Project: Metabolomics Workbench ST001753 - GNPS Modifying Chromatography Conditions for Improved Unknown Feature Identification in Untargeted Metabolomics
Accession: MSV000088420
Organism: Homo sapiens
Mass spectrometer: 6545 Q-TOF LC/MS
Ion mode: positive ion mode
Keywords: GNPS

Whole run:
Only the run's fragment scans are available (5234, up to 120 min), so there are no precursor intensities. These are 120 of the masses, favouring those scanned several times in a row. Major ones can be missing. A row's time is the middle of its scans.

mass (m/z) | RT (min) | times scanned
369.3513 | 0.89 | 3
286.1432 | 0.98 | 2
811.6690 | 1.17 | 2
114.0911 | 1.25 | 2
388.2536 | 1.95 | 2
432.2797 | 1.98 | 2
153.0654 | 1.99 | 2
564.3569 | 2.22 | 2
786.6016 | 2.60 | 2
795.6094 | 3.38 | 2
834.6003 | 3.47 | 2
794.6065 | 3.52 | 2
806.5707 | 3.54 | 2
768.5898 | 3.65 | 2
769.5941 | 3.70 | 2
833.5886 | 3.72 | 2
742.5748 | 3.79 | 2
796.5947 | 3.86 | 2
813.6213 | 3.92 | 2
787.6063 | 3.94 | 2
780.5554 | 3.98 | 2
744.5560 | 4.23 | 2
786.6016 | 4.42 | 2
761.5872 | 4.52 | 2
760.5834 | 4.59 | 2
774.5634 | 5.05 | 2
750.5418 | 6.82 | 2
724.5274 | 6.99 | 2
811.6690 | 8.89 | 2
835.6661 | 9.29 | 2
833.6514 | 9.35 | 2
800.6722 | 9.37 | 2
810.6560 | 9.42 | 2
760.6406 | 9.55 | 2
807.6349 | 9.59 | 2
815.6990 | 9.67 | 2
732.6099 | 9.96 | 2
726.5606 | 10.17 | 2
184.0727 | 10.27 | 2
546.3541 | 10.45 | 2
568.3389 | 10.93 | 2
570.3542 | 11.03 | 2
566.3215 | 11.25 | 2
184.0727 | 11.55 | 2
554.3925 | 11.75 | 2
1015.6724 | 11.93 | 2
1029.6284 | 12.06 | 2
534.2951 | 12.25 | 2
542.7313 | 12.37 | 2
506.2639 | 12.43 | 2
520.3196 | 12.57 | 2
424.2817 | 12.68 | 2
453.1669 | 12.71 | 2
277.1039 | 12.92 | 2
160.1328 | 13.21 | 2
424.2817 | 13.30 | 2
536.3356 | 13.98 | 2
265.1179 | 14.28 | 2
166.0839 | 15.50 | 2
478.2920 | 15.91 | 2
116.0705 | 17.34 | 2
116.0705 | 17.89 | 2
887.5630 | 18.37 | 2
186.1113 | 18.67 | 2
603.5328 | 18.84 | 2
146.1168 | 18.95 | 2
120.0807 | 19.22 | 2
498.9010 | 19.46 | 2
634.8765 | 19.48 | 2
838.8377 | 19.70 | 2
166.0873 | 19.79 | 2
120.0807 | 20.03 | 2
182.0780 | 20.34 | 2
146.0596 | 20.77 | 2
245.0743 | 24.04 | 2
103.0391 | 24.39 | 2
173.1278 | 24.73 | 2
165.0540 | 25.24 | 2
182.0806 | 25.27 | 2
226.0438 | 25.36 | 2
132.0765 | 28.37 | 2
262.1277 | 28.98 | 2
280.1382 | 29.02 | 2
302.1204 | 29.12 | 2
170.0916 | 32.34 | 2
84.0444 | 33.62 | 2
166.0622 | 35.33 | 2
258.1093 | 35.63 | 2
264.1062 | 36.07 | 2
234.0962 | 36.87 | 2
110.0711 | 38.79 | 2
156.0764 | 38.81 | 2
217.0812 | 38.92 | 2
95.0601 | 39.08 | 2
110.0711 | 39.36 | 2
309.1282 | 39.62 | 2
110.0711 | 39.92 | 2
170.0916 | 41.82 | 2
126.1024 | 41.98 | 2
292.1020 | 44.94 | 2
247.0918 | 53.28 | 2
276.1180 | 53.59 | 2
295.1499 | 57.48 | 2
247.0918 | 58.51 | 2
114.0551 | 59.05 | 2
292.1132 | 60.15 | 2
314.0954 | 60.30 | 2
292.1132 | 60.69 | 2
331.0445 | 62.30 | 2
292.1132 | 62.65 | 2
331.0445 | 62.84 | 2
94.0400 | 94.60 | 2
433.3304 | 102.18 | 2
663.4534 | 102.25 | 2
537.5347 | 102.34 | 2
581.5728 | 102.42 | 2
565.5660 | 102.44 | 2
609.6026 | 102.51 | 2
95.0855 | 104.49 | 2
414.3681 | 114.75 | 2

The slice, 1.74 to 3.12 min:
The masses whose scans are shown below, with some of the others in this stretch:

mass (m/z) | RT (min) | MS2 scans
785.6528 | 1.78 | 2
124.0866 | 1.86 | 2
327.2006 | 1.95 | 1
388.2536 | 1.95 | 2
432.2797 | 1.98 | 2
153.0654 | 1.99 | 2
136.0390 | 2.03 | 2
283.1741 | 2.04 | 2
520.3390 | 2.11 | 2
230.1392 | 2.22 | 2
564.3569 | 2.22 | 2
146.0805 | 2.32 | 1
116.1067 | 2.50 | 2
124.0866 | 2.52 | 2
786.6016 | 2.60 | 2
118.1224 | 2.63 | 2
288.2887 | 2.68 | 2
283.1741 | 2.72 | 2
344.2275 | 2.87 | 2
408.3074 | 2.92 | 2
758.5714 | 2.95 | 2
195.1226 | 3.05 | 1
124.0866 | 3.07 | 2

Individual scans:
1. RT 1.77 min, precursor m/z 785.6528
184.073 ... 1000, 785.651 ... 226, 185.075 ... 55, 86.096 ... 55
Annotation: sphingomyelin; SM 40:2;O2; C45H89N2O6P; [M+H]+. Sum composition; the individual chains are not resolved.
Assigned peaks:
  m/z 785.651 C45H90N2O6P+ (precursor)
  m/z 184.073 C5H15NO4P+
  m/z 86.096 C5H12N+

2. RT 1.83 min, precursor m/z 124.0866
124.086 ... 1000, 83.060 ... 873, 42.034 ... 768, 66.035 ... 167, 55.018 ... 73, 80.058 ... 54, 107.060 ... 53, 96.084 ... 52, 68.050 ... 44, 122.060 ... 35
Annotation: Ion formula C6H10N3+; adduct and structure open. Estimated probability 1.00.
Assigned peaks:
  m/z 124.086 C6H10N3+ (precursor)
  m/z 107.060 C6H7N2+ (NH3 lost)
  m/z 83.060 C4H7N2+ (C2H3N lost)
  m/z 68.050 C4H6N+ (C2H4N2 lost)
  m/z 42.034 C2H4N+ (C4H6N2 lost)

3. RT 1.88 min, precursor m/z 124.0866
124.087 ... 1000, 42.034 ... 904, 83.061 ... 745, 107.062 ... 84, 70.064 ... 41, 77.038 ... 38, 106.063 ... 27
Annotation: Ion formula C6H10N3+; adduct and structure open. Estimated probability 1.00.
Assigned peaks:
  m/z 124.087 C6H10N3+ (precursor)
  m/z 83.061 C4H7N2+ (C2H3N lost)
  m/z 70.064 C4H8N+ (C2H2N2 lost)
  m/z 42.034 C2H4N+ (C4H6N2 lost)

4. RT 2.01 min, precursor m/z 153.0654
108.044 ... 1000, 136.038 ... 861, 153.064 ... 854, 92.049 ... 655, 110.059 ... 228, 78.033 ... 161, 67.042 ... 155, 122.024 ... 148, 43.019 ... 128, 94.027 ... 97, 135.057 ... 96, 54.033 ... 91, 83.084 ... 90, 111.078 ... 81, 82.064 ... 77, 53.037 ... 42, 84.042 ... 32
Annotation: C7H8N2O2, [M+H]+: N1-Methyl-2-pyridone-5-carboxamide or an isomer (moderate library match). Cn1cc(C(=N)O)ccc1=O Could also be Cn1ccc(=O)c(C(=N)O)c1. Belongs to Pyridines and derivatives.
Assigned peaks:
  m/z 153.064 C7H9N2O2+ (precursor)
  m/z 136.038 C7H6NO2+ (NH3 lost)
  m/z 122.024 C6H4NO2+ (CH5N lost)
  m/z 110.059 C6H8NO+ (HNCO lost)
  m/z 108.044 C6H6NO+ (CH3NO lost)
  m/z 92.049 C6H6N+ (CH3NO2 lost)
  m/z 82.064 C5H8N+ (C2HNO2 lost)

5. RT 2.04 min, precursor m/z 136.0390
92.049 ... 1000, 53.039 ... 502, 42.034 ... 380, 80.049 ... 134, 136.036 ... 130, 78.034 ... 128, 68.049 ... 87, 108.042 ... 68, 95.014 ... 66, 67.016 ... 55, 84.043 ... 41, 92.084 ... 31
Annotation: Elutes with scan 4, and the two masses fit one molecule, C7H8N2O2, as [M+H]+ there and [M+H-NH3]+ here. The ion is then C7H6NO2+.
Assigned peaks:
  m/z 92.049 C6H6N+ (CO2 lost)
  m/z 80.049 C5H6N+ (C2O2 lost)
  m/z 78.034 C5H4N+ (C2H2O2 lost)
  m/z 53.039 C4H5+ (C3HNO2 lost)

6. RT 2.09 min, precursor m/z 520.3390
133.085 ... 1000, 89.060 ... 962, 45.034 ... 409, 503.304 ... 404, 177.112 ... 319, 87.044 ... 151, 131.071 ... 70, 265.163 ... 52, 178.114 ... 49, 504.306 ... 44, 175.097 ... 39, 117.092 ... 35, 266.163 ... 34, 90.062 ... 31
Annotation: Best ion formula, uncertain: C26H51NO7P+. This scan alone may not settle the call. Estimated probability 0.81.
Assigned peaks:
  m/z 131.071 C6H11O3+
  m/z 87.044 C4H7O2+
  m/z 45.034 C2H5O+

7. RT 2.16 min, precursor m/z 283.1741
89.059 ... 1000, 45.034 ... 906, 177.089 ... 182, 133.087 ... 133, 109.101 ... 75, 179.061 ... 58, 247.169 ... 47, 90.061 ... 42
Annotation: Hexaethylene glycol, OCCOCCOCCOCCOCCOCCO or a close isomer (C12H26O7, [M+H]+). Estimated probability 0.94. Likely class: Organooxygen compounds.
Assigned peaks:
  m/z 109.101 C8H13+
  m/z 89.059 C4H9O2+
  m/z 45.034 C2H5O+
Chance of each structure for C12H26O7 [M+H]+:
  Hexaethylene glycol, OCCOCCOCCOCCOCCOCCO 48%
  not listed 52%

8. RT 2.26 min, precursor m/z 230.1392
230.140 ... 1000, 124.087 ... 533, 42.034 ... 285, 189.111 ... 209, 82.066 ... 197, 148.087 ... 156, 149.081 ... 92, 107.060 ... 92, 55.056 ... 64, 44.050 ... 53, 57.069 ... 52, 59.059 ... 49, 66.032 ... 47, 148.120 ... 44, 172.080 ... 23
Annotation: Ion formula C12H16N5+; adduct and structure open. Estimated probability 0.94. Likely class: Diazines.
Assigned peaks:
  m/z 230.140 C12H16N5+ (precursor)
  m/z 149.081 C7H9N4+ (C5H7N lost)
  m/z 148.087 C8H10N3+ (C4H6N2 lost)
  m/z 124.087 C6H10N3+
  m/z 107.060 C6H7N2+
  m/z 82.066 C5H8N+
  m/z 57.069 C4H9+
  m/z 44.050 C2H6N+
  m/z 42.034 C2H4N+

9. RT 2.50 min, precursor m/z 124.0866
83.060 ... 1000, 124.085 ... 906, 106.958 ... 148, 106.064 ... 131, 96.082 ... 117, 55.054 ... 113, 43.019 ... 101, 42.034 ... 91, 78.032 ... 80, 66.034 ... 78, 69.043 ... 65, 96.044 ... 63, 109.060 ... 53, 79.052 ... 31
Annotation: Small ions: 83.060 C4H7N2+, 66.034 C4H4N+, 55.054 C4H7+, 42.034 C2H4N+. Tentative formulas, best first: C6H10N3+ 0.47.

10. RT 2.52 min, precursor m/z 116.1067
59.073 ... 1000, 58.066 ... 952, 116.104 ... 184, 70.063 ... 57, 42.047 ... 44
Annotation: Ion formula C6H14NO+; adduct and structure open. Estimated probability 1.00.
Chance of each structure for C6H14NO [M]+:
  Acetonyltrimethylammonium, CC(=O)C[N+](C)(C)C 36%
  2-methoxyethenyl(trimethyl)azanium, COC=C[N+](C)(C)C 4%
  trimethyl(prop-2-enoxy)azanium, C=CCO[N+](C)(C)C 3%
  not listed 57%

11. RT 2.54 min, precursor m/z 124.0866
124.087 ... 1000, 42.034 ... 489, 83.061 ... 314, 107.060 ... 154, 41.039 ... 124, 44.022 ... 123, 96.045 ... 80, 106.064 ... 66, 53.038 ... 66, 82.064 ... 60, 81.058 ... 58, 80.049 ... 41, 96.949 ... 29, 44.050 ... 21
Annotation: Ion formula C6H10N3+; adduct and structure open. Estimated probability 1.00.
Assigned peaks:
  m/z 124.087 C6H10N3+ (precursor)
  m/z 107.060 C6H7N2+ (NH3 lost)
  m/z 83.061 C4H7N2+ (C2H3N lost)
  m/z 82.064 C5H8N+ (CH2N2 lost)
  m/z 80.049 C5H6N+ (CH4N2 lost)
  m/z 53.038 C4H5+ (C2H5N3 lost)
  m/z 44.050 C2H6N+ (C4H4N2 lost)
  m/z 42.034 C2H4N+ (C4H6N2 lost)
  m/z 41.039 C3H5+ (C3H5N3 lost)

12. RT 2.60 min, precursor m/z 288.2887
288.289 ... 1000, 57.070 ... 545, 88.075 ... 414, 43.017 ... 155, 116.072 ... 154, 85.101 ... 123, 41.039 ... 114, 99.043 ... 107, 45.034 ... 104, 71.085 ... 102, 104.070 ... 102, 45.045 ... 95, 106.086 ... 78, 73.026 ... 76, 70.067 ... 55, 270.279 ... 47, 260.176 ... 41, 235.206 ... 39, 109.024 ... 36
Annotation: Ion C17H38NO2+, likely [M+H]+ of C17H37NO2; structure open. Estimated probability 0.78.
Assigned peaks:
  m/z 288.289 C17H38NO2+ (precursor)
  m/z 270.279 C17H36NO+ (H2O lost)
  m/z 106.086 C4H12NO2+
  m/z 104.070 C4H10NO2+
  m/z 88.075 C4H10NO+
  m/z 85.101 C6H13+
  m/z 71.085 C5H11+
  m/z 57.070 C4H9+
  m/z 45.034 C2H5O+
  m/z 43.017 C2H3O+
  m/z 41.039 C3H5+
Chance of each structure for C17H34O2 [M+NH4]+:
  Methyl hexadecanoate, CCCCCCCCCCCCCCCC(=O)OC 19%
  FA 17:0, CCCCCCCCCCCCCCCCC(=O)O 10%
  not listed 71%

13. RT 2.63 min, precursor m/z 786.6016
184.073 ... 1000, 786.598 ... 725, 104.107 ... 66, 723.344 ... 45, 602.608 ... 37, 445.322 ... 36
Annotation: Lipid: PC 36:2 (C44H84NO8P, [M+H]+). Sum composition; the individual chains are not resolved.
Assigned peaks:
  m/z 786.598 C44H85NO8P+ (precursor)
  m/z 184.073 C5H15NO4P+
  m/z 104.107 C5H14NO+

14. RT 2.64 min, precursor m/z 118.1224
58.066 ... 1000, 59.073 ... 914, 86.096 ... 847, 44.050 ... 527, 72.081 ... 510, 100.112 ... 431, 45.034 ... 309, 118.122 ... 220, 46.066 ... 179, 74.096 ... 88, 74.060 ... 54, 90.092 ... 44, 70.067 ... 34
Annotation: C6H15NO, [M+H]+: N,N-Diethylethanolamine or an isomer (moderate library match). CCN(CC)CCO. (Organic nitrogen compounds / Organonitrogen compounds).
Assigned peaks:
  m/z 118.122 C6H16NO+ (precursor)
  m/z 100.112 C6H14N+ (H2O lost)
  m/z 74.096 C4H12N+ (C2H4O lost)
  m/z 72.081 C4H10N+ (C2H6O lost)
  m/z 58.066 C3H8N+ (C3H8O lost)
  m/z 46.066 C2H8N+ (C4H8O lost)
  m/z 45.034 C2H5O+ (C4H11N lost)
  m/z 44.050 C2H6N+ (C4H10O lost)

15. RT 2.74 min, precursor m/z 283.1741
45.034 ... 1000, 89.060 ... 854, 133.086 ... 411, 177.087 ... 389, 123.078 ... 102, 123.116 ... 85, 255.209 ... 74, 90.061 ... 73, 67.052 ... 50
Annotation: Hexaethylene glycol, OCCOCCOCCOCCOCCOCCO or a close isomer (C12H26O7, [M+H]+). Estimated probability 0.94. Likely class: Organooxygen compounds.
Assigned peaks:
  m/z 133.086 C6H13O3+
  m/z 123.116 C9H15+
  m/z 89.060 C4H9O2+
  m/z 45.034 C2H5O+
Chance of each structure for C12H26O7 [M+H]+:
  Hexaethylene glycol, OCCOCCOCCOCCOCCOCCO 47%
  not listed 53%

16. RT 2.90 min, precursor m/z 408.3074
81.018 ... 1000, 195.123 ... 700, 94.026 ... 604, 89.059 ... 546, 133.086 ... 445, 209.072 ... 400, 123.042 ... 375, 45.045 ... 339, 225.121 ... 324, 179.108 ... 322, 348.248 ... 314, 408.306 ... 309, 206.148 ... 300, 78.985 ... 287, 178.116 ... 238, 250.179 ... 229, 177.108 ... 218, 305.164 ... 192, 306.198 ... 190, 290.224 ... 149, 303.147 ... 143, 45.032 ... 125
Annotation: Small ions: 133.086 C6H13O3+, 89.059 C4H9O2+, 45.032 C2H5O+. Possible markers: 133.086 (polyethylene glycol unit), 89.059 (polyethylene glycol unit).

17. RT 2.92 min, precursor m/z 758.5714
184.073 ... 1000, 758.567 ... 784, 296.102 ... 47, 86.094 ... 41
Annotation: [M+H]+ of PC 34:2, C42H80NO8P (rule-based lipid annotation).
Assigned peaks:
  m/z 758.567 C42H81NO8P+ (precursor)
  m/z 296.102 C14H19NO4P+
  m/z 184.073 C5H15NO4P+

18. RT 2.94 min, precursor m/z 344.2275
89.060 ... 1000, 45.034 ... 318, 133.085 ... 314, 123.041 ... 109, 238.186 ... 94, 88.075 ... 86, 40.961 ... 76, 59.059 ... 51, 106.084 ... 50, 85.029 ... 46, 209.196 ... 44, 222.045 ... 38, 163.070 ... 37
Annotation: Likely heptaethylene glycol, OCCOCCOCCOCCOCCOCCOCCO or a close isomer (C14H30O8, [M+NH4]+). Estimated probability 0.85. Likely class: Organooxygen compounds.
Assigned peaks:
  m/z 133.085 C6H13O3+
  m/z 89.060 C4H9O2+
  m/z 85.029 C4H5O2+
  m/z 45.034 C2H5O+
Chance of each structure for C14H30O8 [M+NH4]+:
  heptaethylene glycol, OCCOCCOCCOCCOCCOCCOCCO 43%
  not listed 57%

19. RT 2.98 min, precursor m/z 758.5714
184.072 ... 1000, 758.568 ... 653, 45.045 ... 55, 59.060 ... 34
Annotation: Lipid: PC 34:2 (C42H80NO8P, [M+H]+).
Assigned peaks:
  m/z 758.568 C42H81NO8P+ (precursor)

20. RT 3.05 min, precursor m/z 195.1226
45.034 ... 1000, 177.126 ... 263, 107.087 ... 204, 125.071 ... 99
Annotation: Small ions: 45.034 C2H5O+. Tentative formulas, best first: C8H19O5+ 0.30.

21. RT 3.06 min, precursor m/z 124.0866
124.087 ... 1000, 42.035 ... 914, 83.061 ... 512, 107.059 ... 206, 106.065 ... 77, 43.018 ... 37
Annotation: Ion formula C6H10N3+; adduct and structure open. Estimated probability 1.00.
Assigned peaks:
  m/z 124.087 C6H10N3+ (precursor)
  m/z 107.059 C6H7N2+ (NH3 lost)
  m/z 83.061 C4H7N2+ (C2H3N lost)
  m/z 42.035 C2H4N+ (C4H6N2 lost)

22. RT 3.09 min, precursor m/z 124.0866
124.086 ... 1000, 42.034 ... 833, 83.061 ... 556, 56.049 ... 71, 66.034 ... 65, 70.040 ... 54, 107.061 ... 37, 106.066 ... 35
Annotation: Ion formula C6H10N3+; adduct and structure open. Estimated probability 1.00.
Assigned peaks:
  m/z 124.086 C6H10N3+ (precursor)
  m/z 107.061 C6H7N2+ (NH3 lost)
  m/z 83.061 C4H7N2+ (C2H3N lost)
  m/z 66.034 C4H4N+ (C2H6N2 lost)
  m/z 56.049 C3H6N+ (C3H4N2 lost)
  m/z 42.034 C2H4N+ (C4H6N2 lost)

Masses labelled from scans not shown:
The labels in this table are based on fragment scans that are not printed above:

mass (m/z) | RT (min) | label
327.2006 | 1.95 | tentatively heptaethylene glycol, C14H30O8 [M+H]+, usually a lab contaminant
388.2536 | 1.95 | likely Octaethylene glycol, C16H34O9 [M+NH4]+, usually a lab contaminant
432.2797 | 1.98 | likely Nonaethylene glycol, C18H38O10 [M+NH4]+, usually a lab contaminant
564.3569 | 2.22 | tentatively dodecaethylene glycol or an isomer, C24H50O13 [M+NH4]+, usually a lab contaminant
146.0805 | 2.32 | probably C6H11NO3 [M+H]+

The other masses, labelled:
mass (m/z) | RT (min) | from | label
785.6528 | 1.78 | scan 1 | SM 40:2;O2, C45H89N2O6P [M+H]+
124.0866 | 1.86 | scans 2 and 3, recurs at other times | C6H10N3+ (perhaps background, or a peak's tail)
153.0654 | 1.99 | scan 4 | tentatively N1-Methyl-2-pyridone-5-carboxamide or an isomer, C7H8N2O2 [M+H]+
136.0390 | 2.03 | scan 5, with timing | probably [M+H-NH3]+ of the molecule that gives 153.0654 (tentatively N1-Methyl-2-pyridone-5-carboxamide or an isomer)
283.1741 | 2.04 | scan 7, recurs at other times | Hexaethylene glycol or an isomer, C12H26O7 [M+H]+, usually a lab contaminant (perhaps background, or a peak's tail)
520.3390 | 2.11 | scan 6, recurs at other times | tentatively C26H51NO7P+ (perhaps background, or a peak's tail)
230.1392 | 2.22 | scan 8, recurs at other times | C12H16N5+ (perhaps background, or a peak's tail)
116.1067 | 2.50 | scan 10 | C6H14NO+
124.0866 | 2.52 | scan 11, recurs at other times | C6H10N3+ (perhaps background, or a peak's tail)
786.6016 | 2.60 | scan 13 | PC 36:2, C44H84NO8P [M+H]+
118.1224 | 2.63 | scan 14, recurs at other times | tentatively N,N-Diethylethanolamine or an isomer, C6H15NO [M+H]+, usually a lab contaminant (perhaps background, or a peak's tail)
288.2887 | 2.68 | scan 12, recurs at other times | probably C17H37NO2 [M+H]+ (perhaps background, or a peak's tail)
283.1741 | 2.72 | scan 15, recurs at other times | Hexaethylene glycol or an isomer, C12H26O7 [M+H]+, usually a lab contaminant (perhaps background, or a peak's tail)
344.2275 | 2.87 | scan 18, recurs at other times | likely heptaethylene glycol or an isomer, C14H30O8 [M+NH4]+, usually a lab contaminant (perhaps background, or a peak's tail)
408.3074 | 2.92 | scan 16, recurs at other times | no label (perhaps background, or a peak's tail)
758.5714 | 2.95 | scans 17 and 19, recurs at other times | PC 34:2, C42H80NO8P [M+H]+ (perhaps background, or a peak's tail)
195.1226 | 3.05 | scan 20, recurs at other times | no label (perhaps background, or a peak's tail)
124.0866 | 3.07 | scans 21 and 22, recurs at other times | C6H10N3+ (perhaps background, or a peak's tail)

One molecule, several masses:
- At 1.99 min, 2 masses probably come from one molecule, tentatively N1-Methyl-2-pyridone-5-carboxamide or an isomer (C7H8N2O2): 153.0654 [M+H]+ and 136.0390 [M+H-NH3]+.